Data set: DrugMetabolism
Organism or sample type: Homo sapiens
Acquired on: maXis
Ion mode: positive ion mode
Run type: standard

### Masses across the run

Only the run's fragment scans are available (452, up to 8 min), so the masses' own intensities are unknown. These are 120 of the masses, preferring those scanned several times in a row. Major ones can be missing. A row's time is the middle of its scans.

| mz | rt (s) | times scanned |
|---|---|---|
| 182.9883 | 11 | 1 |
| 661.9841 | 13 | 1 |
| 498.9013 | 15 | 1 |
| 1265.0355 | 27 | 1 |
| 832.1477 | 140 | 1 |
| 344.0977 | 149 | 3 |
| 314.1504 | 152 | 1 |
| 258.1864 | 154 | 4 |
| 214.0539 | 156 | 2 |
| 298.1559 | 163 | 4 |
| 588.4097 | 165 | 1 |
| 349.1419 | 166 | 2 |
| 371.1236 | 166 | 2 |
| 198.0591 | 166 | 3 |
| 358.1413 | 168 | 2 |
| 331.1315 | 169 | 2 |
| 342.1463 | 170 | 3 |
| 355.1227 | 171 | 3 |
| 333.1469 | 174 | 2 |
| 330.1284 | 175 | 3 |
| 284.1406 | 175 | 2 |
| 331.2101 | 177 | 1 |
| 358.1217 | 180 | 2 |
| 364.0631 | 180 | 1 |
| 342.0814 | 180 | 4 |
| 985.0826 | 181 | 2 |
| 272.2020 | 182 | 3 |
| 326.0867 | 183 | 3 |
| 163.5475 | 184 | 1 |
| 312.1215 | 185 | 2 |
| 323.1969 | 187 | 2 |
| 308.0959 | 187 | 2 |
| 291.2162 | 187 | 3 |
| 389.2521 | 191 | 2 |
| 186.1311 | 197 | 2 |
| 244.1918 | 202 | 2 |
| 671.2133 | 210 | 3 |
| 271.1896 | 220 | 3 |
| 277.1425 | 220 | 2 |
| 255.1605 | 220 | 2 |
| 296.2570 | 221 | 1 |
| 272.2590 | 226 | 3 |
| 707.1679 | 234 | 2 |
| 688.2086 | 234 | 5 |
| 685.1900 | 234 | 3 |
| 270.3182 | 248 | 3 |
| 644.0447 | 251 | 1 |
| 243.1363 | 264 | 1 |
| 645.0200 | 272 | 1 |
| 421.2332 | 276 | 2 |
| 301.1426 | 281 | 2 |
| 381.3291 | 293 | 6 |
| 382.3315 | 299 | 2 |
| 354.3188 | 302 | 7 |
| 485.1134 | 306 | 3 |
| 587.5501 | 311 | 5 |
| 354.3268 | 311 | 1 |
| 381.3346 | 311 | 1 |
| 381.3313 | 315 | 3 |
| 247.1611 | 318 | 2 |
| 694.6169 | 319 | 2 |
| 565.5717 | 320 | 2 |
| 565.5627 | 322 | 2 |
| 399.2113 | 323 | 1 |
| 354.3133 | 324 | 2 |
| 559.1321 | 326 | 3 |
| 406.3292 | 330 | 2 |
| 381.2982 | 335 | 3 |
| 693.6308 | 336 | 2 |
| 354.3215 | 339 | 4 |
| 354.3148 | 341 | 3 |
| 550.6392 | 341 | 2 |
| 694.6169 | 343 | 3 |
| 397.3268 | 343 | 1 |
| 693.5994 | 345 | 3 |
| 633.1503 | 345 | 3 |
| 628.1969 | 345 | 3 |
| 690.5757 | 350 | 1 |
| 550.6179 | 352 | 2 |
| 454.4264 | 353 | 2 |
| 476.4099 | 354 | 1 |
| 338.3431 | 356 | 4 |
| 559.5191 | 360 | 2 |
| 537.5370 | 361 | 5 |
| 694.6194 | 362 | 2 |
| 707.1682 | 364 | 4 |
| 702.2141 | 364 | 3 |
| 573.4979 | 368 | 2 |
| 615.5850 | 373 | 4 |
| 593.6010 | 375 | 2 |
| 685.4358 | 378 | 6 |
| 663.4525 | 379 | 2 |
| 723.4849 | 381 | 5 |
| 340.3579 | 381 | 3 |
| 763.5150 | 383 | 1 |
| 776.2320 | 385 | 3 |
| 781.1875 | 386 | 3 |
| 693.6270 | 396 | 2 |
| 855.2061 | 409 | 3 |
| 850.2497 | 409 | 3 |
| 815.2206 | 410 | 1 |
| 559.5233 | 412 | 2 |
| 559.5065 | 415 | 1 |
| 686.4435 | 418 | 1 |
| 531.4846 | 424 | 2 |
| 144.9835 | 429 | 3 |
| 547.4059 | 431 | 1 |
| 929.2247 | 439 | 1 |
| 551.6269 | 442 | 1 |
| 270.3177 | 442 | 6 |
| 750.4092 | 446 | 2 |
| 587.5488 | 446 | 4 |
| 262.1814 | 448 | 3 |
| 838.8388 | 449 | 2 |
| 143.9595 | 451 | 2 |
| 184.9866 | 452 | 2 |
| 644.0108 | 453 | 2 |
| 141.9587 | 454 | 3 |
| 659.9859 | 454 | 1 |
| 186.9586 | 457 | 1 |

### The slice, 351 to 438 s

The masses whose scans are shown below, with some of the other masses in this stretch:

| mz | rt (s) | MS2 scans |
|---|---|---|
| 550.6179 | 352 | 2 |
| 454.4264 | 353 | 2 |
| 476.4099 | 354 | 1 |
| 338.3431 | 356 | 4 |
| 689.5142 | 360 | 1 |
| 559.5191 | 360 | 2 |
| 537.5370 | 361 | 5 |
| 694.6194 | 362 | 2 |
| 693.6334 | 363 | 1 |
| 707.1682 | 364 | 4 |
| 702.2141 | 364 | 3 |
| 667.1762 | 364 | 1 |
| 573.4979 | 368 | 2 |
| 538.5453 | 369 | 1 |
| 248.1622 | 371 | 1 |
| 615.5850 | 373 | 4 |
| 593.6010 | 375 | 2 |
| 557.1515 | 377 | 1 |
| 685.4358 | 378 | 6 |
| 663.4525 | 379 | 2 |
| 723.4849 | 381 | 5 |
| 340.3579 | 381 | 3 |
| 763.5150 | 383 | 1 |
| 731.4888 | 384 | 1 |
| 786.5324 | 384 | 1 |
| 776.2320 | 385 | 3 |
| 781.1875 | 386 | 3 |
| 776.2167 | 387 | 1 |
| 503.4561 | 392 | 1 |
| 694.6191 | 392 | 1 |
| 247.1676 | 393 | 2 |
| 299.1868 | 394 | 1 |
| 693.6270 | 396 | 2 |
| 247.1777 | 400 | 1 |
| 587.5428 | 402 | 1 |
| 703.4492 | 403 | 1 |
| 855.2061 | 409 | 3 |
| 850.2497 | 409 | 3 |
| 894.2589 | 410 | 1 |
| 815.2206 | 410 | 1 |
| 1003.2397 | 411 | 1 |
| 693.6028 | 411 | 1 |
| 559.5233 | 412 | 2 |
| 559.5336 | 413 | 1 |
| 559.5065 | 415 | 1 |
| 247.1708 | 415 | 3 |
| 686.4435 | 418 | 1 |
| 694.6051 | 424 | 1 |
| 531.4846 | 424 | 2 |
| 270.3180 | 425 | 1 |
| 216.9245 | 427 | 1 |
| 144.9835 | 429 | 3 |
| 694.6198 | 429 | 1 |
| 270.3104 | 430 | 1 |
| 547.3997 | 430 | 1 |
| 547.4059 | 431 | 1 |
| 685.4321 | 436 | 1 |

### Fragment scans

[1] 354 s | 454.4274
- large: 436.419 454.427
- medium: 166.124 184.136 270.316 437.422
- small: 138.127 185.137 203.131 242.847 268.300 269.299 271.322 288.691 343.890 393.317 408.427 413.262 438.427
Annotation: The ion is C28H56NO3+. A better scan would help confirm this.

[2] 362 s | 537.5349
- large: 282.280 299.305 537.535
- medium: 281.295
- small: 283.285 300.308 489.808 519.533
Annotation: Tentatively N-[2-(hexadecanoylamino)ethyl]hexadecanamide, CCCCCCCCCCCCCCCC(=O)NCCNC(=O)CCCCCCCCCCCCCCC or a related isomer (C34H68N2O2, [M+H]+). A better scan would help confirm this. (p = 0.63).
Annotated peaks:
- 281.295 = C18H37N2+
- 282.280 = C18H36NO+
- 299.305 = C18H39N2O+
- 537.535 = precursor

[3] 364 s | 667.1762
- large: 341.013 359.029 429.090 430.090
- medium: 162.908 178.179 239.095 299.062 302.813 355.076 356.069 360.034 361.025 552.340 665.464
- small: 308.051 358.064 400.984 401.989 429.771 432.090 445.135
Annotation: Likely siloxane background ion. A better scan would help confirm this. (p = 0.93)

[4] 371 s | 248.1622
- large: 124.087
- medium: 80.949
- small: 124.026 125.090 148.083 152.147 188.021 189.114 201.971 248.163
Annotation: Ranked ion formulas (unconfirmed): C15H22NO2+ 0.10.

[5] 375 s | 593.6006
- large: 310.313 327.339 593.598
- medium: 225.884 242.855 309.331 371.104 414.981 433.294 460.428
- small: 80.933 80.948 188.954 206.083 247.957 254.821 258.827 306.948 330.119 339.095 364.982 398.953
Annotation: Ion formula probably C38H77N2O2+.

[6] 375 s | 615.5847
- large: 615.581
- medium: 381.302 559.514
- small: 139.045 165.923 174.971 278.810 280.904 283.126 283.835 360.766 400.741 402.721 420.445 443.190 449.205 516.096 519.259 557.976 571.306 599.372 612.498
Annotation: Ion formula probably C38H76N2NaO2+. Another ion of the same compound would help confirm this.

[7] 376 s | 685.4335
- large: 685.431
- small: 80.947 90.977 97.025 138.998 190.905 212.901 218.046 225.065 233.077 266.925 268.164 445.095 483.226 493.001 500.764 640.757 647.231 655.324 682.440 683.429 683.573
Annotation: The ion is C42H63NaO4P+. Another ion of the same compound would help confirm this.

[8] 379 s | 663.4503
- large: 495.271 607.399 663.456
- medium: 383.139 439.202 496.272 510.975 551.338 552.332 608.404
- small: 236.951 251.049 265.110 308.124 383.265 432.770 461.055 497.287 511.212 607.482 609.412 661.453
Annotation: Ion formula probably C42H64O4P+. Some main peaks are unassigned, so the spectrum may be mixed.

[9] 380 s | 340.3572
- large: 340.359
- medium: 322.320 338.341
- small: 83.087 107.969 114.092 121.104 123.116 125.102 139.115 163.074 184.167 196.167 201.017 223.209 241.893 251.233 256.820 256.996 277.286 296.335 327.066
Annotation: Ion formula probably C22H46NO+. A better scan would help confirm this.

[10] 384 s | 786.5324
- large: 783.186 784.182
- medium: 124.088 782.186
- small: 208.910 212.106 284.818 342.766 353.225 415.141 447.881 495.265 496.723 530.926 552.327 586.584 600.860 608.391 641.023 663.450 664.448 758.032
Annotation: Ion formula probably C42H77NO10P+. A better scan would help confirm this. Some main peaks are unassigned, so the spectrum may be mixed.

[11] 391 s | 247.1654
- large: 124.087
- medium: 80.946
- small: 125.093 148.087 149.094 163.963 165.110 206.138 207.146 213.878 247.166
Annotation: Ion formula probably C12H19N6+. A better scan would help confirm this. (p = 0.88).
Annotated peaks:
- 124.087 = C6H10N3+
- 148.087 = C8H10N3+
- 206.138 = C10H16N5+
- 247.166 = precursor

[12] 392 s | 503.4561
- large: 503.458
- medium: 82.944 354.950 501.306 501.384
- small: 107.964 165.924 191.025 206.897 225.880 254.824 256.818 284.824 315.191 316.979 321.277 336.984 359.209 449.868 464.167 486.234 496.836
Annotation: The ion is C30H60N2NaO2+. Another ion of the same compound would help confirm this. Some main peaks are unassigned, so the spectrum may be mixed.

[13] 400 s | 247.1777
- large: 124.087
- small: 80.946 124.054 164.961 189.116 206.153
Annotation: Ranked ion formulas (unconfirmed): C15H23N2O+ 0.33.

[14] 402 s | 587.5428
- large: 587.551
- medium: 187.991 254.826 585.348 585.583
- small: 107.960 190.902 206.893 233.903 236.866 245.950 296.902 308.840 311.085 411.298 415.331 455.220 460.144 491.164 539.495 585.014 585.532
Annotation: Ion formula probably C36H72N2NaO2+. Another ion of the same compound would help confirm this. Some main peaks are unassigned, so the spectrum may be mixed.

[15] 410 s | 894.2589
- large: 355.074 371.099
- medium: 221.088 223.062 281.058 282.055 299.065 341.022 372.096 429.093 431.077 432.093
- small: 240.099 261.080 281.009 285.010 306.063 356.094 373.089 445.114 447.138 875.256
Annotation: Likely siloxane background ion. A better scan would help confirm this. (p = 0.93)

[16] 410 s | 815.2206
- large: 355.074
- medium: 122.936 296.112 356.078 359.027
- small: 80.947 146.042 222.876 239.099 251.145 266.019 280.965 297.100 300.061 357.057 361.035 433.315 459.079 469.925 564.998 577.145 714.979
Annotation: Likely siloxane background ion. A better scan would help confirm this. (p = 0.88)

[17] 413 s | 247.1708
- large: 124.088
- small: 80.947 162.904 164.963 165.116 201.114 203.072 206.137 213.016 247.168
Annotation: Ion formula probably C16H23O2+. A better scan would help confirm this. (p = 0.84)

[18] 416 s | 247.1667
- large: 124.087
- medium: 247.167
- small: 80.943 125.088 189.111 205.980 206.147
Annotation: Ion formula probably C12H19N6+. (p = 0.74).
Annotated peaks:
- 124.087 = C6H10N3+
- 247.167 = precursor

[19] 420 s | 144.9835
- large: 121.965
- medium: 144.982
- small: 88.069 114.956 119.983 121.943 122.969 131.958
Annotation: Likely inorganic or metal-containing ion. (p = 0.80)

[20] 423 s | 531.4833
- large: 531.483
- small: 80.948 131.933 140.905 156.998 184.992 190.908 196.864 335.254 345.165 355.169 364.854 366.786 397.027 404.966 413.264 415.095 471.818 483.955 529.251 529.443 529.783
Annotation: The ion is C32H64N2NaO2+. Another ion of the same compound would help confirm this.

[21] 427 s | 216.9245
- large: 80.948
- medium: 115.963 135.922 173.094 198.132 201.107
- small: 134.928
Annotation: Probably not a sample metabolite as such: salt cluster ion, C2O2ClF3Na3+. A better scan would help confirm this. (p = 0.95)

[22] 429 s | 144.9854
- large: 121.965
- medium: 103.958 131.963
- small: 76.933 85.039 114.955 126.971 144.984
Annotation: Likely inorganic or metal-containing ion. A better scan would help confirm this. (p = 0.77)

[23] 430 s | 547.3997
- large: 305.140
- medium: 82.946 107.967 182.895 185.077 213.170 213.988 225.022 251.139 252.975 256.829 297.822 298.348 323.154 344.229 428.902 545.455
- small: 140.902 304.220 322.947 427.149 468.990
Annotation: Ion formula probably C33H55O6+. Some main peaks are unassigned, so the spectrum may be mixed.

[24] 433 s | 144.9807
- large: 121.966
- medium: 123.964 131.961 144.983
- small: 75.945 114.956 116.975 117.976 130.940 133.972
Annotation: Likely inorganic or metal-containing ion. (p = 0.80)

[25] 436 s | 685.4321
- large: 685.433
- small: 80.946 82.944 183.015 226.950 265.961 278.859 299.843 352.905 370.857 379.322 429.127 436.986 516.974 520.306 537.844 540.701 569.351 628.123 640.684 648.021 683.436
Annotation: Ion formula probably C42H63NaO4P+. Another ion of the same compound would help confirm this.

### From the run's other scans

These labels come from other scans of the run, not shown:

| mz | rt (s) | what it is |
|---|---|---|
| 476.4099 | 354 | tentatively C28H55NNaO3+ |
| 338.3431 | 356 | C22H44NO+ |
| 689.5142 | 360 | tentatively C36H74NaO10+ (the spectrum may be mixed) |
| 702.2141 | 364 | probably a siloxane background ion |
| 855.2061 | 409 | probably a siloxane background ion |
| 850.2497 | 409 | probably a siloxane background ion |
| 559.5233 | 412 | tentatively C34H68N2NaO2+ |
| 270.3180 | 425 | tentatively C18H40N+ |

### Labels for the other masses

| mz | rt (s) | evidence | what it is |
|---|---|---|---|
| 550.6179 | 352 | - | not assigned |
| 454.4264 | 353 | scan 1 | probably C28H56NO3+ |
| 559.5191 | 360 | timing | probably [M+Na]+ of the molecule that gives 537.5370 (tentatively N-[2-(hexadecanoylamino)ethyl]hexadecanamide or an isomer), usually a lab contaminant |
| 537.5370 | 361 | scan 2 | tentatively N-[2-(hexadecanoylamino)ethyl]hexadecanamide or an isomer, C34H68N2O2 [M+H]+, usually a lab contaminant |
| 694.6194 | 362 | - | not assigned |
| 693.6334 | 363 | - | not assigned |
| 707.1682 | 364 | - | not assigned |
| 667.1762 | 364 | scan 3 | probably a siloxane background ion |
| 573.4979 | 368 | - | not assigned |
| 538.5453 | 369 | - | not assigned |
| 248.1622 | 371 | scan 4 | not assigned |
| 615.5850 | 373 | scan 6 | tentatively C38H76N2NaO2+ |
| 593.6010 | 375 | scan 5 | tentatively C38H77N2O2+ |
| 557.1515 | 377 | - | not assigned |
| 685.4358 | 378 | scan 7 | probably C42H63NaO4P+ |
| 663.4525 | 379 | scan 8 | tentatively C42H64O4P+ (the spectrum may be mixed) |
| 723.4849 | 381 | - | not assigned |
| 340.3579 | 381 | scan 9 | tentatively C22H46NO+ |
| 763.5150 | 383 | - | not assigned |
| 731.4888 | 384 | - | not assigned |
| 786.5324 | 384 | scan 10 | tentatively C42H77NO10P+ (the spectrum may be mixed) |
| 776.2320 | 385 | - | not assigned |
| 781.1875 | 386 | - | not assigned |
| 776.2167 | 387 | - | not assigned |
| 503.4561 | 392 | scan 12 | probably C30H60N2NaO2+ (the spectrum may be mixed) |
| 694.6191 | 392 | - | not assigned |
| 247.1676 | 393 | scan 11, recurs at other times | tentatively C12H19N6+ (perhaps background, or a peak's tail) |
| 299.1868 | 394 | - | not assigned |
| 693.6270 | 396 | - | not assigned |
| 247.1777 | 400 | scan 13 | not assigned |
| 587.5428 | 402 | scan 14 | tentatively C36H72N2NaO2+ (the spectrum may be mixed) |
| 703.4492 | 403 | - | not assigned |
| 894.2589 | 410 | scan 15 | probably a siloxane background ion |
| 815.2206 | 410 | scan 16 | probably a siloxane background ion |
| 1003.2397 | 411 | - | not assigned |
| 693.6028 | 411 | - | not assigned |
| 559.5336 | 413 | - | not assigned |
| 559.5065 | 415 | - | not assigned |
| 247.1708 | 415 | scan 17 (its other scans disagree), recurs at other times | tentatively C16H23O2+ (perhaps background, or a peak's tail) |
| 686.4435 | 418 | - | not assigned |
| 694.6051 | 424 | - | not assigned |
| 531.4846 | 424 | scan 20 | probably C32H64N2NaO2+ |
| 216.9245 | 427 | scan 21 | probably a salt cluster ion |
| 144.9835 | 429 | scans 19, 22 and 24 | probably an inorganic or metal-containing ion |
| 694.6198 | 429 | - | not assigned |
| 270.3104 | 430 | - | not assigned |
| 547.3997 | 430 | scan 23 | tentatively C33H55O6+ (the spectrum may be mixed) |
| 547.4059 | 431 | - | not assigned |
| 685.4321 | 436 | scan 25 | tentatively C42H63NaO4P+ |

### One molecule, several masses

- At 361 s, 2 masses probably come from one molecule, tentatively N-[2-(hexadecanoylamino)ethyl]hexadecanamide or an isomer (C34H68N2O2), usually a lab contaminant: 537.5370 [M+H]+ and 559.5191 [M+Na]+.